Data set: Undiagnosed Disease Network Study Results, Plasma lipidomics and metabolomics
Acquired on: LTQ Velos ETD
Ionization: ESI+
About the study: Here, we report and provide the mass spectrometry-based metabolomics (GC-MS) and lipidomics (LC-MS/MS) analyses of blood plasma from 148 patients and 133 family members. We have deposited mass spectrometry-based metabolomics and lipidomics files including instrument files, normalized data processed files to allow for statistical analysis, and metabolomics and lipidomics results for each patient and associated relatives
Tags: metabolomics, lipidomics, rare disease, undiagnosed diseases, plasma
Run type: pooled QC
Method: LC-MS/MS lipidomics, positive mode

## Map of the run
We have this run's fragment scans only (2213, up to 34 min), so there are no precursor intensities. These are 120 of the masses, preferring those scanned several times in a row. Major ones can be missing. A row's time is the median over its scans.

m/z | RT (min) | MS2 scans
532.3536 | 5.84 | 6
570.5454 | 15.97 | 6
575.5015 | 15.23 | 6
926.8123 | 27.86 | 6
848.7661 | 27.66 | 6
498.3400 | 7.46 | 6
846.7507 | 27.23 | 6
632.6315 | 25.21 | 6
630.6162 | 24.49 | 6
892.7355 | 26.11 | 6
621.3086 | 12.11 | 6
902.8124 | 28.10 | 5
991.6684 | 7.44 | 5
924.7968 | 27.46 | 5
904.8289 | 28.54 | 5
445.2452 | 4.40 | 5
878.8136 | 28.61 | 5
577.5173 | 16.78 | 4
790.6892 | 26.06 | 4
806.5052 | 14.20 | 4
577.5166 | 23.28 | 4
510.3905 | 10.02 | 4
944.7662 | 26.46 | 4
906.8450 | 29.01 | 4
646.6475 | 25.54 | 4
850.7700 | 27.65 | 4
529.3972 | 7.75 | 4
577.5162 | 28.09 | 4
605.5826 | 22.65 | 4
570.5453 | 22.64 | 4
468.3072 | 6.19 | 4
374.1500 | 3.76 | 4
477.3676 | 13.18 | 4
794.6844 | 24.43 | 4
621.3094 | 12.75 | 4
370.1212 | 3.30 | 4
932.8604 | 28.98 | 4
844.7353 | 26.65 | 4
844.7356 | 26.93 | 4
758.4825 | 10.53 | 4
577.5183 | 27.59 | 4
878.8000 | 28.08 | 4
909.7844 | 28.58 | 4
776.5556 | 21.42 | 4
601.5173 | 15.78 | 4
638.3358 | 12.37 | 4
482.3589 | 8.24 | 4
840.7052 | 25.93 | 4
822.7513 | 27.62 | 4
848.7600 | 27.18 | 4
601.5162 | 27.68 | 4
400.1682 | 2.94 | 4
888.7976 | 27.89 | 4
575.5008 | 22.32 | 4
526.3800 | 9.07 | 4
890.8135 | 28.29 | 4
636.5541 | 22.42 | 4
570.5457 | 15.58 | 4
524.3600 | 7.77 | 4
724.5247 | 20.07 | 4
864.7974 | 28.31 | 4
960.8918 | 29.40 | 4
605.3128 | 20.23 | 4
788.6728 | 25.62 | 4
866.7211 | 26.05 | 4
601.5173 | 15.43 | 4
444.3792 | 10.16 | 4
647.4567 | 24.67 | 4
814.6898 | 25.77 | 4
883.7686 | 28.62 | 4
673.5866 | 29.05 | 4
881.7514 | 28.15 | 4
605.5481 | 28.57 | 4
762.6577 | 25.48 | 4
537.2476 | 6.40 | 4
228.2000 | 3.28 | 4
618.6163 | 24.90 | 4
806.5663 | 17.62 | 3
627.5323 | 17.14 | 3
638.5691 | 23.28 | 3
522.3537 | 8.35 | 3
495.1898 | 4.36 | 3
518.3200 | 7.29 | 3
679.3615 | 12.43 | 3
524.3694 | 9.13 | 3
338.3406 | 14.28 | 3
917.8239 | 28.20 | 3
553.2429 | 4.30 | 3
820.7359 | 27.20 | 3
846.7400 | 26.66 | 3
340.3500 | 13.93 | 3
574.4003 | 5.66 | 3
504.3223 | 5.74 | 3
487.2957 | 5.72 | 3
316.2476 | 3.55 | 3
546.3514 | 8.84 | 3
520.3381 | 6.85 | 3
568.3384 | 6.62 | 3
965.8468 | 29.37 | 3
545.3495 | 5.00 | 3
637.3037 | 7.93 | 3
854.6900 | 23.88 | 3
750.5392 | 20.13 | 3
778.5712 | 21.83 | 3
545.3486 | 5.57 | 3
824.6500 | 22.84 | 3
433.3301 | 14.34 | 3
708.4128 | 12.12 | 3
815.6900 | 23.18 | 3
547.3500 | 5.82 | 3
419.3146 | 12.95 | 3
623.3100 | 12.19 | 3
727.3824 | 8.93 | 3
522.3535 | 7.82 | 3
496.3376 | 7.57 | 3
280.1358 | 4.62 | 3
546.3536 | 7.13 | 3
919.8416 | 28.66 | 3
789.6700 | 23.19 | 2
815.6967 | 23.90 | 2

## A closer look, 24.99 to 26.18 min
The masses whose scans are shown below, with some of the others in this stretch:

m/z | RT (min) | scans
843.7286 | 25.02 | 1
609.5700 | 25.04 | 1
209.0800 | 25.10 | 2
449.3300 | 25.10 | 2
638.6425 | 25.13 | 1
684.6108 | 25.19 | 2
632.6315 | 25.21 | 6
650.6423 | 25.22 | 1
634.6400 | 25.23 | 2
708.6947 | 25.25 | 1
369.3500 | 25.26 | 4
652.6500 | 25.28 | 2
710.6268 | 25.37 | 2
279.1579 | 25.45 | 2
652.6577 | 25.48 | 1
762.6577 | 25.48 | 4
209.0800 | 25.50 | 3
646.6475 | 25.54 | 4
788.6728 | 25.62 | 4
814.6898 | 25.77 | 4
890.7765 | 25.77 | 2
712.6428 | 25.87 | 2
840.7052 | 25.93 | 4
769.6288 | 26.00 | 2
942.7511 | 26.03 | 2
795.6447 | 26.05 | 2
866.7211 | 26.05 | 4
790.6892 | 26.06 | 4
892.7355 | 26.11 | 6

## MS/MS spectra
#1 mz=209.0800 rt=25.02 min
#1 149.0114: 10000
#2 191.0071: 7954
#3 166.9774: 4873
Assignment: The ion is C11H13O4+. This scan alone may not settle the call. Much of the strong signal is not assigned to this ion.

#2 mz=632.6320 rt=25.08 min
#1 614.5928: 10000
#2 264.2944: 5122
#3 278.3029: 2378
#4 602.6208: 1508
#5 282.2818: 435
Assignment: Likely inorganic or metal-containing ion.

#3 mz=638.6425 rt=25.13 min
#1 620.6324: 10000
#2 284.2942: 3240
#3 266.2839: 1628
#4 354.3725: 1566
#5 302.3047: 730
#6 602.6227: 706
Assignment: Neutral losses: H2O to 620.6324. Fragment formulas: 620.6324 C41H82NO2+, 284.2942 C18H38NO+, 266.2839 C18H36N+. Probably Cer 41:0;O2, C41H83NO3, as [M+H]+.

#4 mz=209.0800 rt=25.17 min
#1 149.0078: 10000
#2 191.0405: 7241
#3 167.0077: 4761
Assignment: The ion is C11H13O4+. This scan alone may not settle the call. Much of the strong signal is not assigned to this ion.

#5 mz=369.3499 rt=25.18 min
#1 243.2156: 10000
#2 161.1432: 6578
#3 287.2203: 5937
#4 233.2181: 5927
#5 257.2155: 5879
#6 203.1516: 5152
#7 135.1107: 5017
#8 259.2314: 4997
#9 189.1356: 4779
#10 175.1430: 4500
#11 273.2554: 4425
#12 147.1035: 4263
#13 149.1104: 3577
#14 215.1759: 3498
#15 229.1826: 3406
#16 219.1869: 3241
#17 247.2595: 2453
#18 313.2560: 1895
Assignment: Tentative composition C27H45+. This scan alone may not settle the call. Much of the strong signal is not assigned to this ion.

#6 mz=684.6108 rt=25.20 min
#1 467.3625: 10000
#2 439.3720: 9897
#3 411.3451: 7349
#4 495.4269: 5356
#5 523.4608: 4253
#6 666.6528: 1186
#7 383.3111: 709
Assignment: The ion is C41H82NO6+. Much of the strong signal is not assigned to this ion.

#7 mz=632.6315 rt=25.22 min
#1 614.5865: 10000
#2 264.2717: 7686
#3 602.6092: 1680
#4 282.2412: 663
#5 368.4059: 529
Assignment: Tentative composition C42H82NO2+. This scan alone may not settle the call. Much of the strong signal is not assigned to this ion.

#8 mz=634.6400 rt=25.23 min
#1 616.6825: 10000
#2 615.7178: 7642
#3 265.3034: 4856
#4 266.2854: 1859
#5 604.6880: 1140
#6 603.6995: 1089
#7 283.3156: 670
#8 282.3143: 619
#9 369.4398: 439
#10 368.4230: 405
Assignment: Likely inorganic or metal-containing ion.

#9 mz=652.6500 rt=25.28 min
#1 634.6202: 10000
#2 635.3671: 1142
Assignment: Tentative composition C42H84NO3+. What was isolated is the M+2 isotope of that ion.

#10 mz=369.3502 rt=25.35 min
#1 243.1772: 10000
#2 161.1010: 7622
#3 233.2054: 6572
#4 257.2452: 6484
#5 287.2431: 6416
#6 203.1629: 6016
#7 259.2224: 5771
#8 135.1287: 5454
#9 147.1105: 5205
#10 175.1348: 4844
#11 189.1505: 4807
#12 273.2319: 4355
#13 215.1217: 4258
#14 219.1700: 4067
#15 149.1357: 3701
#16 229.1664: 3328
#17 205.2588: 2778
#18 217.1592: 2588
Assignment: The ion is C27H45+. This scan alone may not settle the call. Much of the strong signal is not assigned to this ion.

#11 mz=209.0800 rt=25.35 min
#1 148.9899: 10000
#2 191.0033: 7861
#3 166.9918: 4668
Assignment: The ion is C11H13O4+. This scan alone may not settle the call. Much of the strong signal is not assigned to this ion.

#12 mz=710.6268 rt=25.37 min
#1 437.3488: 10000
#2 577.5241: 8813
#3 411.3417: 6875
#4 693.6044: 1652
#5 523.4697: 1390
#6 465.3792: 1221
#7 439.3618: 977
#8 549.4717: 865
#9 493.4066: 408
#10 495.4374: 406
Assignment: Fragments: 523.4697 C33H63O4+, 495.4374 C31H59O4+. The ion is C43H84NO6+.

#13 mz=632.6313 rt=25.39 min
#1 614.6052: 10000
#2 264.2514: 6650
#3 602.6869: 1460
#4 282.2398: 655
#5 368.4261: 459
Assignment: The ion is C42H82NO2+. This scan alone may not settle the call.

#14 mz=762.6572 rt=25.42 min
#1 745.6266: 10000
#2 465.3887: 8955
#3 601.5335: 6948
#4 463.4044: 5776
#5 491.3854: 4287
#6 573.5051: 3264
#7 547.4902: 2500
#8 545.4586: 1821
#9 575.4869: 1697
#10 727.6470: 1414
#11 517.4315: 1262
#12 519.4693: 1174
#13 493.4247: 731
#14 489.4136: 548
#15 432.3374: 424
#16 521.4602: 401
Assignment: Assigned ions: 573.5051 C34H69O6+, 547.4902 C32H67O6+, 493.4247 C31H57O4+, 489.4136 C28H57O6+. Tentative composition C47H88NO6+.

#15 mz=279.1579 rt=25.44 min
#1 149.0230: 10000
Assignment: Likely formula C16H22O4 ([M+H]+, ion C16H23O4+).
Ranked candidates for C16H22O4 [M+H]+: Dibutyl phthalate, CCCCOC(=O)c1ccccc1C(=O)OCCCC: 0.27; Diisobutyl phthalate, CC(C)COC(=O)c1ccccc1C(=O)OCC(C)C: 0.08; Octyl hydrogen phthalate, CCCCCCCCOC(=O)c1ccccc1C(=O)O: 0.07; something else: 0.58

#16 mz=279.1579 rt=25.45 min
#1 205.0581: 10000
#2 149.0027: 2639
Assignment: Tentative composition C16H23O4+. Much of the strong signal is not assigned to this ion.

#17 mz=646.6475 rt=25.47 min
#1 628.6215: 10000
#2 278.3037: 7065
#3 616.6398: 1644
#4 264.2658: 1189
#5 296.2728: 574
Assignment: Likely inorganic or metal-containing ion.

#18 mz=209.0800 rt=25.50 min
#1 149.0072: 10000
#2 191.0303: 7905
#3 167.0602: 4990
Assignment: Tentative composition C11H13O4+. This scan alone may not settle the call. Much of the strong signal is not assigned to this ion.

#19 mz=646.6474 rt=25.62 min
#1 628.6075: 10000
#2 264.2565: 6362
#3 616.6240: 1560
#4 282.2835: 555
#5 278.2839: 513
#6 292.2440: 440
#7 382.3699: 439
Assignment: The ion is C43H84NO2+. This scan alone may not settle the call. Much of the strong signal is not assigned to this ion.

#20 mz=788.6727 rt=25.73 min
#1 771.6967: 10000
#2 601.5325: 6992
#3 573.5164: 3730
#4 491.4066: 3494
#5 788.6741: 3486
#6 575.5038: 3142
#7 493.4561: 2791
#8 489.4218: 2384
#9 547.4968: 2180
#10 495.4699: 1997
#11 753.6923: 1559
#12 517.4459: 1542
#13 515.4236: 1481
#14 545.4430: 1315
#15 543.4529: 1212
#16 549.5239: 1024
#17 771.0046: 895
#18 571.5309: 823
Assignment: Peaks explained: 575.5038 C37H67O4+, 549.5239 C36H69O3+, 517.4459 C30H61O6+, 491.4066 C31H55O4+. Tentative composition C49H90NO6+.

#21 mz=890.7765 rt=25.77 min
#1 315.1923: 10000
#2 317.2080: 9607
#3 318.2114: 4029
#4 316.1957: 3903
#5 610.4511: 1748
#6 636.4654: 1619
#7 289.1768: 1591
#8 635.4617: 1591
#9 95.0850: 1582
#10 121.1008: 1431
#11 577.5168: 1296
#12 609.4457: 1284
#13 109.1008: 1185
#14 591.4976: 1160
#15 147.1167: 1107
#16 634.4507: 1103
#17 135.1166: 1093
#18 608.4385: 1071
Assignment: Assigned product ions: 577.5168 C37H69O4+, 121.1008 C9H13+, 109.1008 C8H13+, 95.0850 C7H11+. Tentative composition C55H104NO7+.

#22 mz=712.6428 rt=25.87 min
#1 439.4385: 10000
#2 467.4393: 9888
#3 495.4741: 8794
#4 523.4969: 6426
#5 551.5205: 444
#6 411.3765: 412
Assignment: The ion is C43H86NO6+. This scan alone may not settle the call.

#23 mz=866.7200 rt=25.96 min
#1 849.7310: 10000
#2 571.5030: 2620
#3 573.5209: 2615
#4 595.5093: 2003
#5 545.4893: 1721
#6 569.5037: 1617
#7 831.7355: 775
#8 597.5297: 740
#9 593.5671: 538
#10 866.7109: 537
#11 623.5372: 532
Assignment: The ion is C55H96NO6+. This scan alone may not settle the call.

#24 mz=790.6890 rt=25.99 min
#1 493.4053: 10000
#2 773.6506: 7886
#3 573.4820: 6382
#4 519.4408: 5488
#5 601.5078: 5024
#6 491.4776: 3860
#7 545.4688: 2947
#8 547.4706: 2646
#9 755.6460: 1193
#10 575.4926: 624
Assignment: Fragment formulas: 547.4706 C35H63O4+, 519.4408 C33H59O4+. The ion is C49H92NO6+.

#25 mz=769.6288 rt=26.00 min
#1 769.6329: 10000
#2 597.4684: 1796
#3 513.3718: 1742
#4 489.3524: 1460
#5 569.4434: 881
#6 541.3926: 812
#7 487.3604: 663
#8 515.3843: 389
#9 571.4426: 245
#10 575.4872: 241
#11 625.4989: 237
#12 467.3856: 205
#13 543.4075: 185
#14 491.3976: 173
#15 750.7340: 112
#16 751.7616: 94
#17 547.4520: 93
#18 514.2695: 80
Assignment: The ion is C47H86NaO6+. This scan alone may not settle the call.

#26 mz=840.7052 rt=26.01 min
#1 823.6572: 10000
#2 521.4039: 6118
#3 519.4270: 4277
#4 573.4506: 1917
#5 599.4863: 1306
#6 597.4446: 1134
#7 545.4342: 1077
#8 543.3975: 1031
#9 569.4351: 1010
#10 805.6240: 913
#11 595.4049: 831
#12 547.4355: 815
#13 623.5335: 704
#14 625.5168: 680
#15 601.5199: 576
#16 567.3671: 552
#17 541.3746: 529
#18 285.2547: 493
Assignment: Fragment formulas: 625.5168 C41H69O4+, 601.5199 C39H69O4+, 573.4506 C36H61O5+, 547.4355 C34H59O5+. Tentative composition C53H94NO6+.

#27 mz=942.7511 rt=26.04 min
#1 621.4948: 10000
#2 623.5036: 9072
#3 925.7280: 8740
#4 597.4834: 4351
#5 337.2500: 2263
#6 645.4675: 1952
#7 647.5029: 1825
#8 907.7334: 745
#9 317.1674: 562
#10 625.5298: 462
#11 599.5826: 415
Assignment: Assigned product ions: 925.7280 C61H97O6+, 647.5029 C43H67O4+, 623.5036 C41H67O4+. The ion is C61H100NO6+.

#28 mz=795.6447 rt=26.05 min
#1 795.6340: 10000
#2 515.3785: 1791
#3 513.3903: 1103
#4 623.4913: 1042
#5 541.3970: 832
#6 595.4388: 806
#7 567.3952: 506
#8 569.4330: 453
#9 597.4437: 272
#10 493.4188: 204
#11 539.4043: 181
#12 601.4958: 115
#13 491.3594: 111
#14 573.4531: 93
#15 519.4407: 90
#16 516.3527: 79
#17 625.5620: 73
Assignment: Tentative composition C49H88NaO6+. This scan alone may not settle the call.

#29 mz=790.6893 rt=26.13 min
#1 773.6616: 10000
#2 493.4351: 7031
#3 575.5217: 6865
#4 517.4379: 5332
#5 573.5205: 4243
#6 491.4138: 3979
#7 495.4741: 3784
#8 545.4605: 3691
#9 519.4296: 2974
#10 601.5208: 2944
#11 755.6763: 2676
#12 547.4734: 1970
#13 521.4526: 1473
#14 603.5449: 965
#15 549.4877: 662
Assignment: Neutral losses: NH3 to 773.6616. Peaks explained: 773.6616 C49H89O6+, 575.5217 C34H71O6+, 573.5205 C38H69O3+, 549.4877 C35H65O4+, 495.4741 C32H63O3+. Tentative composition C49H92NO6+.

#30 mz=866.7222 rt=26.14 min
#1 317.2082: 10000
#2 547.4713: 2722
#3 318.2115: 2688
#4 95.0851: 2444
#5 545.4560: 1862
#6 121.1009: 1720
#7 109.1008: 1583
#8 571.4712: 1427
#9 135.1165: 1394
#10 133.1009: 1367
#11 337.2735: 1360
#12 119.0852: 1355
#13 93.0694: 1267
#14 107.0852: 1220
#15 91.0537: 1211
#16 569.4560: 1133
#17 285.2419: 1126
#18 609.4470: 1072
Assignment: Assigned ions: 547.4713 C35H63O4+, 545.4560 C35H61O4+, 121.1009 C9H13+, 95.0851 C7H11+. The ion is C55H96NO6+. Likely class: Glycerolipids.

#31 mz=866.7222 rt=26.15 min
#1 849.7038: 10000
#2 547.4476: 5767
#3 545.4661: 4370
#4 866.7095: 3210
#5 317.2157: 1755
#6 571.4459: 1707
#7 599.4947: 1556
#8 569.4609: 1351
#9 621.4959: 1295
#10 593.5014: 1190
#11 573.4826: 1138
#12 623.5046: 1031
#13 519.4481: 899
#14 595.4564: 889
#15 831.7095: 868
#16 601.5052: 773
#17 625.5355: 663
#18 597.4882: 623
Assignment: Peaks explained: 623.5046 C41H67O4+, 597.4882 C39H65O4+, 547.4476 C38H59O2+. Tentative composition C55H96NO6+.

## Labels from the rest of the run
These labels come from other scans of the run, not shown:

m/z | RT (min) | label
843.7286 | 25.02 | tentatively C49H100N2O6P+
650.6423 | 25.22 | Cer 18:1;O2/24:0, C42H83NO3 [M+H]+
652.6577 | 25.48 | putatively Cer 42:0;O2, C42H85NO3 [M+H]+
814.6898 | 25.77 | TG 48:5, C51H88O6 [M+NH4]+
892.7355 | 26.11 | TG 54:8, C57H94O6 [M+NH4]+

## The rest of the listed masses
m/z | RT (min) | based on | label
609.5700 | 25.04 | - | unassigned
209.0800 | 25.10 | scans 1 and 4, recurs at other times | probably C11H13O4+ (the spectrum may be mixed) (perhaps background, or a peak's tail)
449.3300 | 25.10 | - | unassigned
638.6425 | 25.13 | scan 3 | likely Cer 41:0;O2, C41H83NO3 [M+H]+
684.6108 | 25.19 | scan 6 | probably C41H82NO6+ (the spectrum may be mixed)
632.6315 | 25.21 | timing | probably [M+H-H2O]+ of the molecule that gives 650.6423 (Cer 18:1;O2/24:0)
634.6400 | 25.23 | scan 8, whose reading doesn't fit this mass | unassigned
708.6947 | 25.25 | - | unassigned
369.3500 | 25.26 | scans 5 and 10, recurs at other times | tentatively C27H45+ (the spectrum may be mixed) (perhaps background, or a peak's tail)
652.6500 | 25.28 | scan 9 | perhaps an isotope peak of C42H84NO3+
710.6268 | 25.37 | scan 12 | probably C43H84NO6+
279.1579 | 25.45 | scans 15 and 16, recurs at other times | probably C16H22O4 [M+H]+ (perhaps background, or a peak's tail)
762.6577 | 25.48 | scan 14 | tentatively C47H88NO6+
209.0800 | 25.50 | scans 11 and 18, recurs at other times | probably C11H13O4+ (the spectrum may be mixed) (perhaps background, or a peak's tail)
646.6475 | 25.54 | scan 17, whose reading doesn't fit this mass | unassigned
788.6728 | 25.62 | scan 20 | tentatively C49H90NO6+
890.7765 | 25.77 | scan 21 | tentatively C55H104NO7+
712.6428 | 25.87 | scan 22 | probably C43H86NO6+
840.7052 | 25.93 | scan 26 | tentatively C53H94NO6+
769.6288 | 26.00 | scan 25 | probably C47H86NaO6+
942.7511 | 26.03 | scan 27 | C61H100NO6+
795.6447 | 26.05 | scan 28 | tentatively C49H88NaO6+
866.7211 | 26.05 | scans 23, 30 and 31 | probably C55H96NO6+
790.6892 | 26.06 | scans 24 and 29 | probably C49H92NO6+

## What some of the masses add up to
- At 25.22 min, 2 masses probably come from one molecule, Cer 18:1;O2/24:0 (C42H83NO3): 650.6423 [M+H]+ and 632.6315 [M+H-H2O]+.